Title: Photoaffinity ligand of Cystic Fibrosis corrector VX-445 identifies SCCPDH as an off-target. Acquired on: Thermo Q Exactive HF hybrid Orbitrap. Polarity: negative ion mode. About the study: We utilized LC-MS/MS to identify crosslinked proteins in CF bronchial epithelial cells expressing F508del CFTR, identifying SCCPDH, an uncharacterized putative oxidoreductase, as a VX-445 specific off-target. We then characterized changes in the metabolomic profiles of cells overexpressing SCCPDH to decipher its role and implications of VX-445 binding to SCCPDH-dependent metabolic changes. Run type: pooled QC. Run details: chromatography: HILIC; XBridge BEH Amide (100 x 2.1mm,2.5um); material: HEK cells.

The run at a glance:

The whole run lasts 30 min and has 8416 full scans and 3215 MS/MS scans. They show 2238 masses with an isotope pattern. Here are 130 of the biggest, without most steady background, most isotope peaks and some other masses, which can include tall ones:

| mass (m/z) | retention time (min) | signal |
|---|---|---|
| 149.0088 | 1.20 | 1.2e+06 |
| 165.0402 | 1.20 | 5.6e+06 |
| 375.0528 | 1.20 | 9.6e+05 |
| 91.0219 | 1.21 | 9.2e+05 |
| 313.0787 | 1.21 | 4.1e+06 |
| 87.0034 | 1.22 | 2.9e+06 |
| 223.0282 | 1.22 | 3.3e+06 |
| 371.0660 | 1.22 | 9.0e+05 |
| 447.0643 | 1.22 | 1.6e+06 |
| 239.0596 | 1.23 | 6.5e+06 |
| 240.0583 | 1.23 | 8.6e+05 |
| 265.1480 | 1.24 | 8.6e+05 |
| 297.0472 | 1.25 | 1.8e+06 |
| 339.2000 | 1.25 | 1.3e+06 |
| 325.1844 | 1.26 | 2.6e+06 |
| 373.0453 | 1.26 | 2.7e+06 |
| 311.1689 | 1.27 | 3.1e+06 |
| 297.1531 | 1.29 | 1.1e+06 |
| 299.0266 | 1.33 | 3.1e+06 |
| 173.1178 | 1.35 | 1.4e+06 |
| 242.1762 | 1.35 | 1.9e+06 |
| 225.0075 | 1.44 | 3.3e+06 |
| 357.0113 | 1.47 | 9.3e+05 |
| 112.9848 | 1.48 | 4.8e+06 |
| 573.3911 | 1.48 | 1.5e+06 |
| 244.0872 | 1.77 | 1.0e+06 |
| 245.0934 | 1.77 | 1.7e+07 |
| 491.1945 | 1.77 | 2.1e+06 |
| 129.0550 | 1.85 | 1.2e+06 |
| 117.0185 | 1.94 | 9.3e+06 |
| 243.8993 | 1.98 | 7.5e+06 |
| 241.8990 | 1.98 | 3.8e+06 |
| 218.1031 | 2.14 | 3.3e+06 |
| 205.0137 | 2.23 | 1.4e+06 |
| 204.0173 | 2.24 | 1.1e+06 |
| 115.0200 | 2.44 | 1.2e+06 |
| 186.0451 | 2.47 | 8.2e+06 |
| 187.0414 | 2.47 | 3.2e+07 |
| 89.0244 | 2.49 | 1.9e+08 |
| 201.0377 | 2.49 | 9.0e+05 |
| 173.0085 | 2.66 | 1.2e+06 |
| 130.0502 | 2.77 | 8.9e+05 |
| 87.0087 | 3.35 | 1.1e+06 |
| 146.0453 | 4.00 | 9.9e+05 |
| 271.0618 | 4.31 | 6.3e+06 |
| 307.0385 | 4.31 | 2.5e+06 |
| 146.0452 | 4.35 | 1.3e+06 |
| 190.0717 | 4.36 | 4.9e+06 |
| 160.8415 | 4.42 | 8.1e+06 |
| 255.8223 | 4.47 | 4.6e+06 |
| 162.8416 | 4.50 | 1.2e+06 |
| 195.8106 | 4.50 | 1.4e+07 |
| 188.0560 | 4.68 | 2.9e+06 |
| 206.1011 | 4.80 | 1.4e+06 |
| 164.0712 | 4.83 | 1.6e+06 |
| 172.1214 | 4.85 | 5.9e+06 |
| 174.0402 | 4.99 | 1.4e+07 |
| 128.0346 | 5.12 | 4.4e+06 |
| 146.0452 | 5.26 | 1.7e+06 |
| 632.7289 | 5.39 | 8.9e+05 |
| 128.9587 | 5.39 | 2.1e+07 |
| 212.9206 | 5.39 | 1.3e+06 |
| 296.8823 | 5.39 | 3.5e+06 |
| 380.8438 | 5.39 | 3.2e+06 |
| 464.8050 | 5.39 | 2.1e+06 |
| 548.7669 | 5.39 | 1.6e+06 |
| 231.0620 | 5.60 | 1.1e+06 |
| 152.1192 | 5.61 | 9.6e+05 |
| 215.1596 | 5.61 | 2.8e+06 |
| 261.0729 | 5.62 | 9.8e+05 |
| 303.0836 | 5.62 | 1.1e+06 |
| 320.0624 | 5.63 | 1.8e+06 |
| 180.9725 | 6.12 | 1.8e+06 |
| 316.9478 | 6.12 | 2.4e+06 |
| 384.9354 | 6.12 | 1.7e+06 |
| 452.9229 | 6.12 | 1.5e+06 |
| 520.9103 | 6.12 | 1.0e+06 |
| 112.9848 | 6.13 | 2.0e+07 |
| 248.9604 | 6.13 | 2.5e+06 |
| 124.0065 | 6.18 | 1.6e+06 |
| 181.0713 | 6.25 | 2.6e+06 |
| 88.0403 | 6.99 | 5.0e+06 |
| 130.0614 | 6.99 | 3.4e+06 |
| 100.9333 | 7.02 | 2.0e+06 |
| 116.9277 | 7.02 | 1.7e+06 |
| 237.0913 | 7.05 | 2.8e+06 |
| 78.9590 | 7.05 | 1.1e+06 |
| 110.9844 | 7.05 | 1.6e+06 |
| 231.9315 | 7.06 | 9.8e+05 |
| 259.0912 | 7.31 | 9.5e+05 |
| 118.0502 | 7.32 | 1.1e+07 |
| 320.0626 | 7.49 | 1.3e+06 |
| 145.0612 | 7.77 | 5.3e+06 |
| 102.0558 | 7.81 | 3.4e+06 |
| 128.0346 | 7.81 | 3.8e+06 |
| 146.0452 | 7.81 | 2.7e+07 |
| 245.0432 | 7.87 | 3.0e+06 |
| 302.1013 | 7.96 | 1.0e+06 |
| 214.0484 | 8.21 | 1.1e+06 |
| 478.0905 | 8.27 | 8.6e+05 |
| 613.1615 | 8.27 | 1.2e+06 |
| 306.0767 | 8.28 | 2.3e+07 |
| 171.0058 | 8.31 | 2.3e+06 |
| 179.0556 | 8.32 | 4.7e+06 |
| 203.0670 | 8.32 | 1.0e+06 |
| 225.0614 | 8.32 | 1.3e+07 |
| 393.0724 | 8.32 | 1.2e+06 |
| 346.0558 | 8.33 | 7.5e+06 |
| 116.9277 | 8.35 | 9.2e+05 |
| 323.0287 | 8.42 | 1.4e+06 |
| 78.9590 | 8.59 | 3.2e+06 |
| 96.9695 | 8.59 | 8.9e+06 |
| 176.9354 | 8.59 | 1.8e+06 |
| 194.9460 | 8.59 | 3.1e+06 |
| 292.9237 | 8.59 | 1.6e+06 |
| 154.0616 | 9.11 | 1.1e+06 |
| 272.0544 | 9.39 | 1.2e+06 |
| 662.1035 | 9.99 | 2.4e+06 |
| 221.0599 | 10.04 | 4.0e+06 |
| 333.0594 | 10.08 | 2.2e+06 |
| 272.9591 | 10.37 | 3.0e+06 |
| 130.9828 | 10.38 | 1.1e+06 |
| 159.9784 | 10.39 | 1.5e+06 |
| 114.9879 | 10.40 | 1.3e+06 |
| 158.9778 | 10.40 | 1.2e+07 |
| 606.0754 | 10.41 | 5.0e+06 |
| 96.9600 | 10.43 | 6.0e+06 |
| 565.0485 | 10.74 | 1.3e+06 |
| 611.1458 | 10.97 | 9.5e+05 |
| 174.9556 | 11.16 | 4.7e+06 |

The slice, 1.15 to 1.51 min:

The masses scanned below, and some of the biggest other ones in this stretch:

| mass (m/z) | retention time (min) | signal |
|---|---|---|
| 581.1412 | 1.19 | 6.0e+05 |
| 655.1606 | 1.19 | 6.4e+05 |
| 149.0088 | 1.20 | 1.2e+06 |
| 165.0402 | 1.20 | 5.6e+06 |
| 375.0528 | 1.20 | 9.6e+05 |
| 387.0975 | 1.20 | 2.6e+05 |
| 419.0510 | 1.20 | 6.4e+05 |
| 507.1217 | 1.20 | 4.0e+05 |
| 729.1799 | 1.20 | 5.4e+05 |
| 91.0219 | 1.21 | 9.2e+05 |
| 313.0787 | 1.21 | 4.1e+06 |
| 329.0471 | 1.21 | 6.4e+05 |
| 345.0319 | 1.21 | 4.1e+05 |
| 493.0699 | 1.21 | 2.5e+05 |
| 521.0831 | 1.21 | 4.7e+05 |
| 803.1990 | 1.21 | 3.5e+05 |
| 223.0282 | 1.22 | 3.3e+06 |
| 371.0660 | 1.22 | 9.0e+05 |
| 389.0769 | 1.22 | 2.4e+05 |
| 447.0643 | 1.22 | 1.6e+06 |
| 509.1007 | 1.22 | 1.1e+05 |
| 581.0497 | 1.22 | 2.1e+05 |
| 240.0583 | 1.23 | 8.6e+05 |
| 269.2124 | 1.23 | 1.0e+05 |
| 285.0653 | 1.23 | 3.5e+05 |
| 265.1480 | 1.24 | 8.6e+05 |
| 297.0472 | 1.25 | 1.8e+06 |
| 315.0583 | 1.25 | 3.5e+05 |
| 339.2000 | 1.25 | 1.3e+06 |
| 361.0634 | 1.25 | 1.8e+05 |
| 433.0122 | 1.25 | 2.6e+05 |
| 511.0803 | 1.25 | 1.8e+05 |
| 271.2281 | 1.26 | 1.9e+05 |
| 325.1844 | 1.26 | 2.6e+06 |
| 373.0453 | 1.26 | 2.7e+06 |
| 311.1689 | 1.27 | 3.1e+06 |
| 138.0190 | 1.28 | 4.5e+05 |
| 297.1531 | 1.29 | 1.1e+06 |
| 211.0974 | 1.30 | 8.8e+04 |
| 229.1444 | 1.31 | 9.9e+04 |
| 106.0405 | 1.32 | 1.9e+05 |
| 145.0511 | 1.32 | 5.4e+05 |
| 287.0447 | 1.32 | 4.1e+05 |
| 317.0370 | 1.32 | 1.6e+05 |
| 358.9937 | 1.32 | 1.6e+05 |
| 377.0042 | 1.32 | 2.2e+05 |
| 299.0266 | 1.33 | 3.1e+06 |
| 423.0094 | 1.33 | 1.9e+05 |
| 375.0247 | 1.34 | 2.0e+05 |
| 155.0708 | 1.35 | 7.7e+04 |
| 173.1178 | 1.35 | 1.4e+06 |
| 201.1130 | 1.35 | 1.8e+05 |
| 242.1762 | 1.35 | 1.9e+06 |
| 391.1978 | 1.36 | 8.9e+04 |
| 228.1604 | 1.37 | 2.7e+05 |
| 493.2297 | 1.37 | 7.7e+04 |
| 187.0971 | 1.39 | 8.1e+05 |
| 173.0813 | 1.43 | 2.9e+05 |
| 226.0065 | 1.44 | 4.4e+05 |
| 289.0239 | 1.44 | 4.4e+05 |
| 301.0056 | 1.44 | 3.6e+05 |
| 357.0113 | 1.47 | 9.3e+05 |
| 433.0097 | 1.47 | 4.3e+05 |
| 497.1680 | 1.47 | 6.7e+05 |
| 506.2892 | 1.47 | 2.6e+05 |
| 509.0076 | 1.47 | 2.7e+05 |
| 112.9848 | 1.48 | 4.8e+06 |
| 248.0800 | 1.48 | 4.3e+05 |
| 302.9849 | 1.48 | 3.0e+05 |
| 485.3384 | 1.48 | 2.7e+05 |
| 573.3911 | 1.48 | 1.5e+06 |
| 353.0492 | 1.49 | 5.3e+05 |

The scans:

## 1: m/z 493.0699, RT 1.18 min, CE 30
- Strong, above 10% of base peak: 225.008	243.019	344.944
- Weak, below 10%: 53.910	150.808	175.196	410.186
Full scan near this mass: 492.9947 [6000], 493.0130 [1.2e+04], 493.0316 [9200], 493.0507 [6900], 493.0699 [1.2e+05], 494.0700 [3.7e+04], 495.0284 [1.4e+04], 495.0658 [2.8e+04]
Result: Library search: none. Ranked ion formulas (unconfirmed): C18H23O12P2- 0.16.

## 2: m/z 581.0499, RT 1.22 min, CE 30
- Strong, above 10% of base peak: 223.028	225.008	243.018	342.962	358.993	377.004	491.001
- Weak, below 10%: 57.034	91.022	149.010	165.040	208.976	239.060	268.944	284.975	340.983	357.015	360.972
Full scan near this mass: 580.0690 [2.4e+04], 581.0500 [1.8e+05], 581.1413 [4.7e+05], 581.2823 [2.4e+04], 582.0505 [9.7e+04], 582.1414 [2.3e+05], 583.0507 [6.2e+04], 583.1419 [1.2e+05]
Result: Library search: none. Ranked ion formulas (unconfirmed): C25H22ClO12S- 0.09. The spectrum may be mixed.

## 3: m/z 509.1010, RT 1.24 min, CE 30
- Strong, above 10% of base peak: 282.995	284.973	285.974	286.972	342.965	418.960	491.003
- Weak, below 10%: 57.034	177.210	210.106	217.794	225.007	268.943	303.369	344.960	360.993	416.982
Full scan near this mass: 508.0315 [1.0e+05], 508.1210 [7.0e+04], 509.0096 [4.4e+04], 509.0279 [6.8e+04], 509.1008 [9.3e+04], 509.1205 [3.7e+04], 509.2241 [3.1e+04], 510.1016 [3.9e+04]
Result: Likely inorganic or metal-containing ion. Confidence 0.65. The spectrum may be mixed.

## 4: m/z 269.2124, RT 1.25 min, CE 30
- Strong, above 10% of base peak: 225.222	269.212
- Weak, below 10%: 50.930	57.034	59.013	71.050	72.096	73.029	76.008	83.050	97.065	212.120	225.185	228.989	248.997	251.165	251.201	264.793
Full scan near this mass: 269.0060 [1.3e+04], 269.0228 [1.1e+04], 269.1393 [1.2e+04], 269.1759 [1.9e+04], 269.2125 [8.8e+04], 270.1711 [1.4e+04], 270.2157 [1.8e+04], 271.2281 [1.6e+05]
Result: Best ion formula, uncertain: C16H29O3-. Confidence 0.79.
Peak formulas, by exact mass:
  m/z 57.034 C3H5O-
  m/z 59.013 C2H3O2-
  m/z 71.050 C4H7O-
  m/z 73.029 C3H5O2-
  m/z 83.050 C5H7O-
  m/z 97.065 C6H9O-
  m/z 225.185 C14H25O2-
  m/z 225.222 C15H29O-
  m/z 251.201 C16H27O2-
  m/z 269.212 C16H29O3- precursor
Possible structures for C16H30O3 [M-H]- (probability):
  11-Oxohexadecanoic acid, CCCCCC(=O)CCCCCCCCCC(=O)O, p=13%
  15-oxo-hexadecanoic acid, CC(=O)CCCCCCCCCCCCCC(=O)O, p=8%
  not listed, p=79%

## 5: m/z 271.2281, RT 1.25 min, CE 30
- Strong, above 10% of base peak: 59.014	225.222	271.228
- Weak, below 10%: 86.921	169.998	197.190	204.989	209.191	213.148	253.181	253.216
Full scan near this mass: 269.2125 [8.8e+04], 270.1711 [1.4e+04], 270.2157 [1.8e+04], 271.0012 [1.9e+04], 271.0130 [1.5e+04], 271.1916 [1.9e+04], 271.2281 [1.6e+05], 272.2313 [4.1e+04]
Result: Ion formula C16H31O3-; adduct and structure open. Confidence 0.99. Class: Fatty Acyls.
Peak formulas, by exact mass:
  m/z 59.014 C2H3O2-
  m/z 197.190 C13H25O-
  m/z 209.191 C14H25O-
  m/z 213.148 C12H21O3-
  m/z 225.222 C15H29O-
  m/z 253.216 C16H29O2-
  m/z 271.228 C16H31O3- precursor

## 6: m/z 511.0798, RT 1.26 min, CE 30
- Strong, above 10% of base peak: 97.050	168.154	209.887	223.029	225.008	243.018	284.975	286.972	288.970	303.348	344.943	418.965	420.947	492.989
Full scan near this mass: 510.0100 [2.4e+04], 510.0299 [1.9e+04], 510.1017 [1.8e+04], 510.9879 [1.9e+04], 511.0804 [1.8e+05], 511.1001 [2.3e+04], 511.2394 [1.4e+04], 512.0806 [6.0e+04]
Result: Likely inorganic or metal-containing ion. Confidence 0.80.

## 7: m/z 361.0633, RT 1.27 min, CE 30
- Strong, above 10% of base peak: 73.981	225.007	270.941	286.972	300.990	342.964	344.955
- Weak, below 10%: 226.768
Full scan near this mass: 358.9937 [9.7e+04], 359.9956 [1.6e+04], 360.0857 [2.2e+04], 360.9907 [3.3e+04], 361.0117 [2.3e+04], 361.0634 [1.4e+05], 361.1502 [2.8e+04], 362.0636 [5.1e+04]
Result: Likely inorganic or metal-containing ion. Confidence 0.65.

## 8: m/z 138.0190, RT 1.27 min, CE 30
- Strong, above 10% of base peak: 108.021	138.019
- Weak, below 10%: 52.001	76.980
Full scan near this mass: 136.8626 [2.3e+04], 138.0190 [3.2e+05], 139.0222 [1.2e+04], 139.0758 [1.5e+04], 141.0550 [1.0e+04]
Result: C6H4NO3-; most likely C6H5NO3 as [M-H]-. No structure assigned.

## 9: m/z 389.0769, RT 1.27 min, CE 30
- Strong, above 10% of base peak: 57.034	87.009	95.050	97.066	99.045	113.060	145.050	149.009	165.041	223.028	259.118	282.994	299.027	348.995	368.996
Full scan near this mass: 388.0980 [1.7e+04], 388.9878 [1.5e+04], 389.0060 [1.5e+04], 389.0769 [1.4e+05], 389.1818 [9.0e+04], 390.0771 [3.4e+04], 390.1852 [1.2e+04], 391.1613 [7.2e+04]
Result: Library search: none. Ranked ion formulas (unconfirmed): C13H17N4O8S- 0.22.

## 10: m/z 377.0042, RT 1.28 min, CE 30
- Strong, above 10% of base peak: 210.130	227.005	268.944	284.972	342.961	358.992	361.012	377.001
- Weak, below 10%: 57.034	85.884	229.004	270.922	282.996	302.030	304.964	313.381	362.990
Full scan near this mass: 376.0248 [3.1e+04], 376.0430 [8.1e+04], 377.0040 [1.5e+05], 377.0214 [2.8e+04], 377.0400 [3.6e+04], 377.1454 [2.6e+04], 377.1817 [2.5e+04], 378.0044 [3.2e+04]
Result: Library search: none. Formula: undetermined. Losses from the precursor: H2O to 358.992.

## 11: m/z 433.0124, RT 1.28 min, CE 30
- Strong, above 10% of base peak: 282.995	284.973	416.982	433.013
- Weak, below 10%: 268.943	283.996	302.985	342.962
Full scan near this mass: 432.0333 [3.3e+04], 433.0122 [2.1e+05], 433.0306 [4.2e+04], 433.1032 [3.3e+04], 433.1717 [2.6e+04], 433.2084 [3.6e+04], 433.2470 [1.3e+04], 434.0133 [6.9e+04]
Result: Likely inorganic or metal-containing ion. Confidence 0.80.

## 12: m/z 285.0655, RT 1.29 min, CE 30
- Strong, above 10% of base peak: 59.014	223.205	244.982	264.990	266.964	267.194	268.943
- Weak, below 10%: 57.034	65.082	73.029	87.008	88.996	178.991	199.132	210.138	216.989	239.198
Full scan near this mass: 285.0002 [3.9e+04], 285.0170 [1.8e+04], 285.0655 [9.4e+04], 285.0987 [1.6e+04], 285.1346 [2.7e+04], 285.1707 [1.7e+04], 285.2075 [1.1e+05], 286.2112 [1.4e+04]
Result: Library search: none. Formula: undetermined. The spectrum may be mixed.

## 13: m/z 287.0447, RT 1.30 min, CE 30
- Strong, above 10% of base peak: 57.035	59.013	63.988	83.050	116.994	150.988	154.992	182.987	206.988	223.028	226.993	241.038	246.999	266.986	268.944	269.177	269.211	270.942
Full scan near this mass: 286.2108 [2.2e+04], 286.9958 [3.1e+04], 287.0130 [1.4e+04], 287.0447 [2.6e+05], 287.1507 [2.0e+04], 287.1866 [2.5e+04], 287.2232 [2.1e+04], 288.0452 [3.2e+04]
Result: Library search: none. Formula: undetermined. Losses from the precursor: CH2O2 to 241.038, CH2O2 + H2O to 223.028.

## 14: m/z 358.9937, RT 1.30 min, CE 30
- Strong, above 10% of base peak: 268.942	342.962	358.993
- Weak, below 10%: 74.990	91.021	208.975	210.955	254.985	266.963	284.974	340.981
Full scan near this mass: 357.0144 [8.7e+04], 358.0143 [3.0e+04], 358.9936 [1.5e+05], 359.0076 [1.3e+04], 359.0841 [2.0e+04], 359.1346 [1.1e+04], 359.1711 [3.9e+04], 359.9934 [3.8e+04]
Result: Likely inorganic or metal-containing ion. Confidence 0.80.

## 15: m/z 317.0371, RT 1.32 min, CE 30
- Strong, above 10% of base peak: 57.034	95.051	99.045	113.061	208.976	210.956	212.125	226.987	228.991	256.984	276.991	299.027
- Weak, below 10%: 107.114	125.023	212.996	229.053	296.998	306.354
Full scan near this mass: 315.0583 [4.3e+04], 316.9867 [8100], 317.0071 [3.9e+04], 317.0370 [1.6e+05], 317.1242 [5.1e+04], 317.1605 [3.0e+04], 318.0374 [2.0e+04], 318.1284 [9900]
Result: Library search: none. Formula: undetermined. Losses from the precursor: H2O to 299.027.

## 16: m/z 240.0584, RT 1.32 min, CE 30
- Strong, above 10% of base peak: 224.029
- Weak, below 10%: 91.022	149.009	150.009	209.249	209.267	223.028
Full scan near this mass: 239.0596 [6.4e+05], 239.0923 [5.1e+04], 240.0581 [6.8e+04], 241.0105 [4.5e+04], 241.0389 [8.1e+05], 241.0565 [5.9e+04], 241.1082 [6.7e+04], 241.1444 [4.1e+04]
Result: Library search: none. Ranked ion formulas (unconfirmed): C13H10N3S- 0.46.

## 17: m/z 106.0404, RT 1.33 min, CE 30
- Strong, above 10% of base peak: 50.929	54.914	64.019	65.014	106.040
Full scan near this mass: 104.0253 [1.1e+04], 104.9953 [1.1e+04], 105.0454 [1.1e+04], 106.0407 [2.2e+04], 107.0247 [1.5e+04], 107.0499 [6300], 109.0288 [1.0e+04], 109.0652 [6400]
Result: C5H4N3-; most likely C5H5N3 as [M-H]-. No structure assigned. Confidence 0.88.
Peak formulas, by exact mass:
  m/z 64.019 C4H2N-
  m/z 65.014 C3HN2-
  m/z 106.040 C5H4N3- precursor
Possible structures for C5H5N3 [M-H]- (probability):
  5H-imidazo[1,2-b]pyrazole, c1cn2[nH]ccc2n1, p=14%
  5-methyl-1H-pyrazole-3-carbonitrile, Cc1cc(C#N)n[nH]1, p=4%
  not listed, p=82%

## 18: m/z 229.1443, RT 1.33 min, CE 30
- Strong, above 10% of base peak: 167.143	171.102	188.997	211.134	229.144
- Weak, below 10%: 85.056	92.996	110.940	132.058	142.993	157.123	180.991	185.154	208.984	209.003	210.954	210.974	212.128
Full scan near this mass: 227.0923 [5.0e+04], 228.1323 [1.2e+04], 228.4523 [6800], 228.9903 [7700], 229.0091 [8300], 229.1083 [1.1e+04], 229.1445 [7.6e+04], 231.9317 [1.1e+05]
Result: C12H21O4-; most likely C12H22O4 as [M-H]-. No structure assigned. Confidence 0.96.
Peak formulas, by exact mass:
  m/z 157.123 C9H17O2-
  m/z 167.143 C11H19O-
  m/z 171.102 C9H15O3-
  m/z 185.154 C11H21O2-
  m/z 211.134 C12H19O3-
  m/z 229.144 C12H21O4- precursor
Possible structures for C12H22O4 [M-H]- (probability):
  Dodecanedioic acid, O=C(O)CCCCCCCCCCC(=O)O, p=18%
  2,3-dimethyldecanedioic acid, CC(CCCCCCC(=O)O)C(C)C(=O)O, p=4%
  not listed, p=78%

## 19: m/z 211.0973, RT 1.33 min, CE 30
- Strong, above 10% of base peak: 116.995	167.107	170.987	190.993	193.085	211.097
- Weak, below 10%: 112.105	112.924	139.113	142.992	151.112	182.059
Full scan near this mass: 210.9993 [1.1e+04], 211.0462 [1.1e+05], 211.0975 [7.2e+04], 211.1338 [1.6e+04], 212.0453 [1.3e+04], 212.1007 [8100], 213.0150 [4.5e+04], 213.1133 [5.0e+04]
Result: Best ion formula, uncertain: C11H15O4-. Confidence 0.63. The spectrum may be mixed.
Peak formulas, by exact mass:
  m/z 139.113 C9H15O-
  m/z 167.107 C10H15O2-
  m/z 193.085 C11H13O3-
  m/z 211.097 C11H15O4- precursor
Possible structures for C11H16O4 [M-H]- (probability):
  Methylenolactocin, C=C1C(=O)OC(CCCCC)C1C(=O)O, p=15%
  4-pentyl-3,3a,4,6a-tetrahydrofuro[2,3-c]furan-2,6-dione, CCCCCC1OC(=O)C2OC(=O)CC12, p=7%
  not listed, p=78%

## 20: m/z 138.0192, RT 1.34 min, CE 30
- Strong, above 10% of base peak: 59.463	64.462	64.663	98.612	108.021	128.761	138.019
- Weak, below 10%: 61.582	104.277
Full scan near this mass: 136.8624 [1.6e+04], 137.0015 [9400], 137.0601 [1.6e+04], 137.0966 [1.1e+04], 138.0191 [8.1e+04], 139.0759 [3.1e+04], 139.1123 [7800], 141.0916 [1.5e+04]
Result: Ion formula C6H4NO3-; adduct and structure open. This scan alone may not settle the call.

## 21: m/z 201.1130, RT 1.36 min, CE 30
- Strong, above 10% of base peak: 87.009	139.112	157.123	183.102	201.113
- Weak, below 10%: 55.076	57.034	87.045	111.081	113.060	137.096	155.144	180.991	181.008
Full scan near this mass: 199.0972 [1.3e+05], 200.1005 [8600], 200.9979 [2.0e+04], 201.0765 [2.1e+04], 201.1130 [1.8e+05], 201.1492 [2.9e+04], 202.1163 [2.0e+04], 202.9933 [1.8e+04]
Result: Ion formula C10H17O4-; adduct and structure open. Confidence 0.99. Class: Fatty Acyls.
Peak formulas, by exact mass:
  m/z 87.009 C3H3O3-
  m/z 137.096 C9H13O-
  m/z 139.112 C9H15O-
  m/z 157.123 C9H17O2-
  m/z 183.102 C10H15O3-
  m/z 201.113 C10H17O4- precursor

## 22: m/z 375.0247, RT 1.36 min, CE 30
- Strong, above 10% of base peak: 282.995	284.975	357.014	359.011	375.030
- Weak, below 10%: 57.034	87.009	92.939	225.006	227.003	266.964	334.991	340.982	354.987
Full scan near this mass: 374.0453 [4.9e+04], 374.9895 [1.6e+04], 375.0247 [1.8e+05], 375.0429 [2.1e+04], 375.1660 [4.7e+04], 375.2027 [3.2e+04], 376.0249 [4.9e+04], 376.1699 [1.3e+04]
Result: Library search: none. Ranked ion formulas (unconfirmed): C10H17O11P2- 0.70. Top candidate: [M-H]- of C10H18O11P2. Under C10H17O11P2-: assigned product ions: 357.014 C10H15O10P2-, 284.975 C3H11O11P2-, 282.995 C4H13O10P2-, 266.964 C3H9O10P2-, 87.009 C3H3O3-, 57.034 C3H5O-. Losses from the precursor: H2O to 357.014.

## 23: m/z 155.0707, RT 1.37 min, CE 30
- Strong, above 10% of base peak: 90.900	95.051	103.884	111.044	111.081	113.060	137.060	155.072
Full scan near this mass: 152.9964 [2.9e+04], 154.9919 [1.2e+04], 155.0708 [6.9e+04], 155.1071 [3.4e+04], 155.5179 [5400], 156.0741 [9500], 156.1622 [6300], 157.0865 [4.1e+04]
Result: Ion formula C8H11O3-; adduct and structure open. Confidence 1.00.
Peak formulas, by exact mass:
  m/z 95.051 C6H7O-
  m/z 111.044 C6H7O2-
  m/z 111.081 C7H11O-
  m/z 113.060 C6H9O2-
  m/z 137.060 C8H9O2-
  m/z 155.072 C8H11O3- precursor

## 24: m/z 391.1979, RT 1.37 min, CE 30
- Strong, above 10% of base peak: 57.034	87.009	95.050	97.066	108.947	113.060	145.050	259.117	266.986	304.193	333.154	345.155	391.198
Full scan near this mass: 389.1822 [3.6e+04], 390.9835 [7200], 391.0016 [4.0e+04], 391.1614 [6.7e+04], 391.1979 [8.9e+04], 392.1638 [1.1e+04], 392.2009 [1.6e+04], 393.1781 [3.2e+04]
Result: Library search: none. Formula: undetermined. Losses from the precursor: C2H6O to 345.155. The spectrum may be mixed.

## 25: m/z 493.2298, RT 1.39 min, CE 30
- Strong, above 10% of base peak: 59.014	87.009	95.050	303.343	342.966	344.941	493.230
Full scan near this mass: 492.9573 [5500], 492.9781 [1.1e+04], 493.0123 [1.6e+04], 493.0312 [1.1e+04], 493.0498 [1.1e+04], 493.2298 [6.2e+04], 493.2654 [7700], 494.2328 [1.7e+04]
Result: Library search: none. Formula: undetermined.

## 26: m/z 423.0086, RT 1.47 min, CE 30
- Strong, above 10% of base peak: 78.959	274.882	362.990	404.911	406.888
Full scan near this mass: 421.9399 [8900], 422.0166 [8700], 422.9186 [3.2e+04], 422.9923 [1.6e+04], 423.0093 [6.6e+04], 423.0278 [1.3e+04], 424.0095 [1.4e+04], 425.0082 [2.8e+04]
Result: Likely inorganic or metal-containing ion. Confidence 0.65.

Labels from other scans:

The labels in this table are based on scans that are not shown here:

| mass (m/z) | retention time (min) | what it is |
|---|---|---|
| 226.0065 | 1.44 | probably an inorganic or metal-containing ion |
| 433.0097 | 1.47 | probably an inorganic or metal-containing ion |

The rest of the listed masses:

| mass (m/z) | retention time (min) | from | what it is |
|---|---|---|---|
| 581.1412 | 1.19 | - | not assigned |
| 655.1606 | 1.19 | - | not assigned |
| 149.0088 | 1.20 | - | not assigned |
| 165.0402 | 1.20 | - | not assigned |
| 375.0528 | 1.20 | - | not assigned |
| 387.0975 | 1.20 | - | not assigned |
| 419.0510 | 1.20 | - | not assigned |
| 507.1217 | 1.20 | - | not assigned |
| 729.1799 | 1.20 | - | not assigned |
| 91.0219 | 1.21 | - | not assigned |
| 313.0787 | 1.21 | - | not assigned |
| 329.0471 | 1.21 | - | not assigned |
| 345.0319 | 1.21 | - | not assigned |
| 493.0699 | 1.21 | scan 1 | not assigned |
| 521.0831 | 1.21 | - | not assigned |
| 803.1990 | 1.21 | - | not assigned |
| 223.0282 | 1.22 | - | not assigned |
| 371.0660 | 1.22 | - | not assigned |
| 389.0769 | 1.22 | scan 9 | not assigned |
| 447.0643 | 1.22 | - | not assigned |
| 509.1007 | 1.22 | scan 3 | probably an inorganic or metal-containing ion |
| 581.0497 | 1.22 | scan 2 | not assigned |
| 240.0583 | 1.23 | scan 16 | not assigned |
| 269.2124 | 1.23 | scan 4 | tentatively C16H29O3- |
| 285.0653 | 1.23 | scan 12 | not assigned |
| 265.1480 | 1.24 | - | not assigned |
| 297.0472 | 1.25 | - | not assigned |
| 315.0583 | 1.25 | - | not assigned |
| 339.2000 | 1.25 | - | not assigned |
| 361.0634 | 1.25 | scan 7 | probably an inorganic or metal-containing ion |
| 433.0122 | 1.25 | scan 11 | probably an inorganic or metal-containing ion |
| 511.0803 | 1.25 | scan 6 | probably an inorganic or metal-containing ion |
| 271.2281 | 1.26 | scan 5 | C16H31O3- |
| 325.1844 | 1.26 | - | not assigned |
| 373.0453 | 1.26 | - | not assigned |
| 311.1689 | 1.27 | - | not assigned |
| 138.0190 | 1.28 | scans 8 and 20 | probably C6H5NO3 [M-H]- |
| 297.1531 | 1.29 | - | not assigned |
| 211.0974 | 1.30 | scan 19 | tentatively C11H15O4- (the spectrum may be mixed) |
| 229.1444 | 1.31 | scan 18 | probably C12H22O4 [M-H]- |
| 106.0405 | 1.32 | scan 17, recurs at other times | probably C5H5N3 [M-H]- (perhaps background, or a peak's tail) |
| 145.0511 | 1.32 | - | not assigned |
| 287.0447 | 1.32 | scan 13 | not assigned |
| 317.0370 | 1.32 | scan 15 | not assigned |
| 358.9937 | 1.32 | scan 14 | probably an inorganic or metal-containing ion |
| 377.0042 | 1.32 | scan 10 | not assigned |
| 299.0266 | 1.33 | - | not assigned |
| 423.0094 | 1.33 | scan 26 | probably an inorganic or metal-containing ion |
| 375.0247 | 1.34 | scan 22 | not assigned |
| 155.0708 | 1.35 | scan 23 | C8H11O3- |
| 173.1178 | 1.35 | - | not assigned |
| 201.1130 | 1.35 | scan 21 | C10H17O4- |
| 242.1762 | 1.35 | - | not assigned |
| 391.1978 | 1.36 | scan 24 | not assigned |
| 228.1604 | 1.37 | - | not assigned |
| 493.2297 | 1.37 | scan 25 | not assigned |
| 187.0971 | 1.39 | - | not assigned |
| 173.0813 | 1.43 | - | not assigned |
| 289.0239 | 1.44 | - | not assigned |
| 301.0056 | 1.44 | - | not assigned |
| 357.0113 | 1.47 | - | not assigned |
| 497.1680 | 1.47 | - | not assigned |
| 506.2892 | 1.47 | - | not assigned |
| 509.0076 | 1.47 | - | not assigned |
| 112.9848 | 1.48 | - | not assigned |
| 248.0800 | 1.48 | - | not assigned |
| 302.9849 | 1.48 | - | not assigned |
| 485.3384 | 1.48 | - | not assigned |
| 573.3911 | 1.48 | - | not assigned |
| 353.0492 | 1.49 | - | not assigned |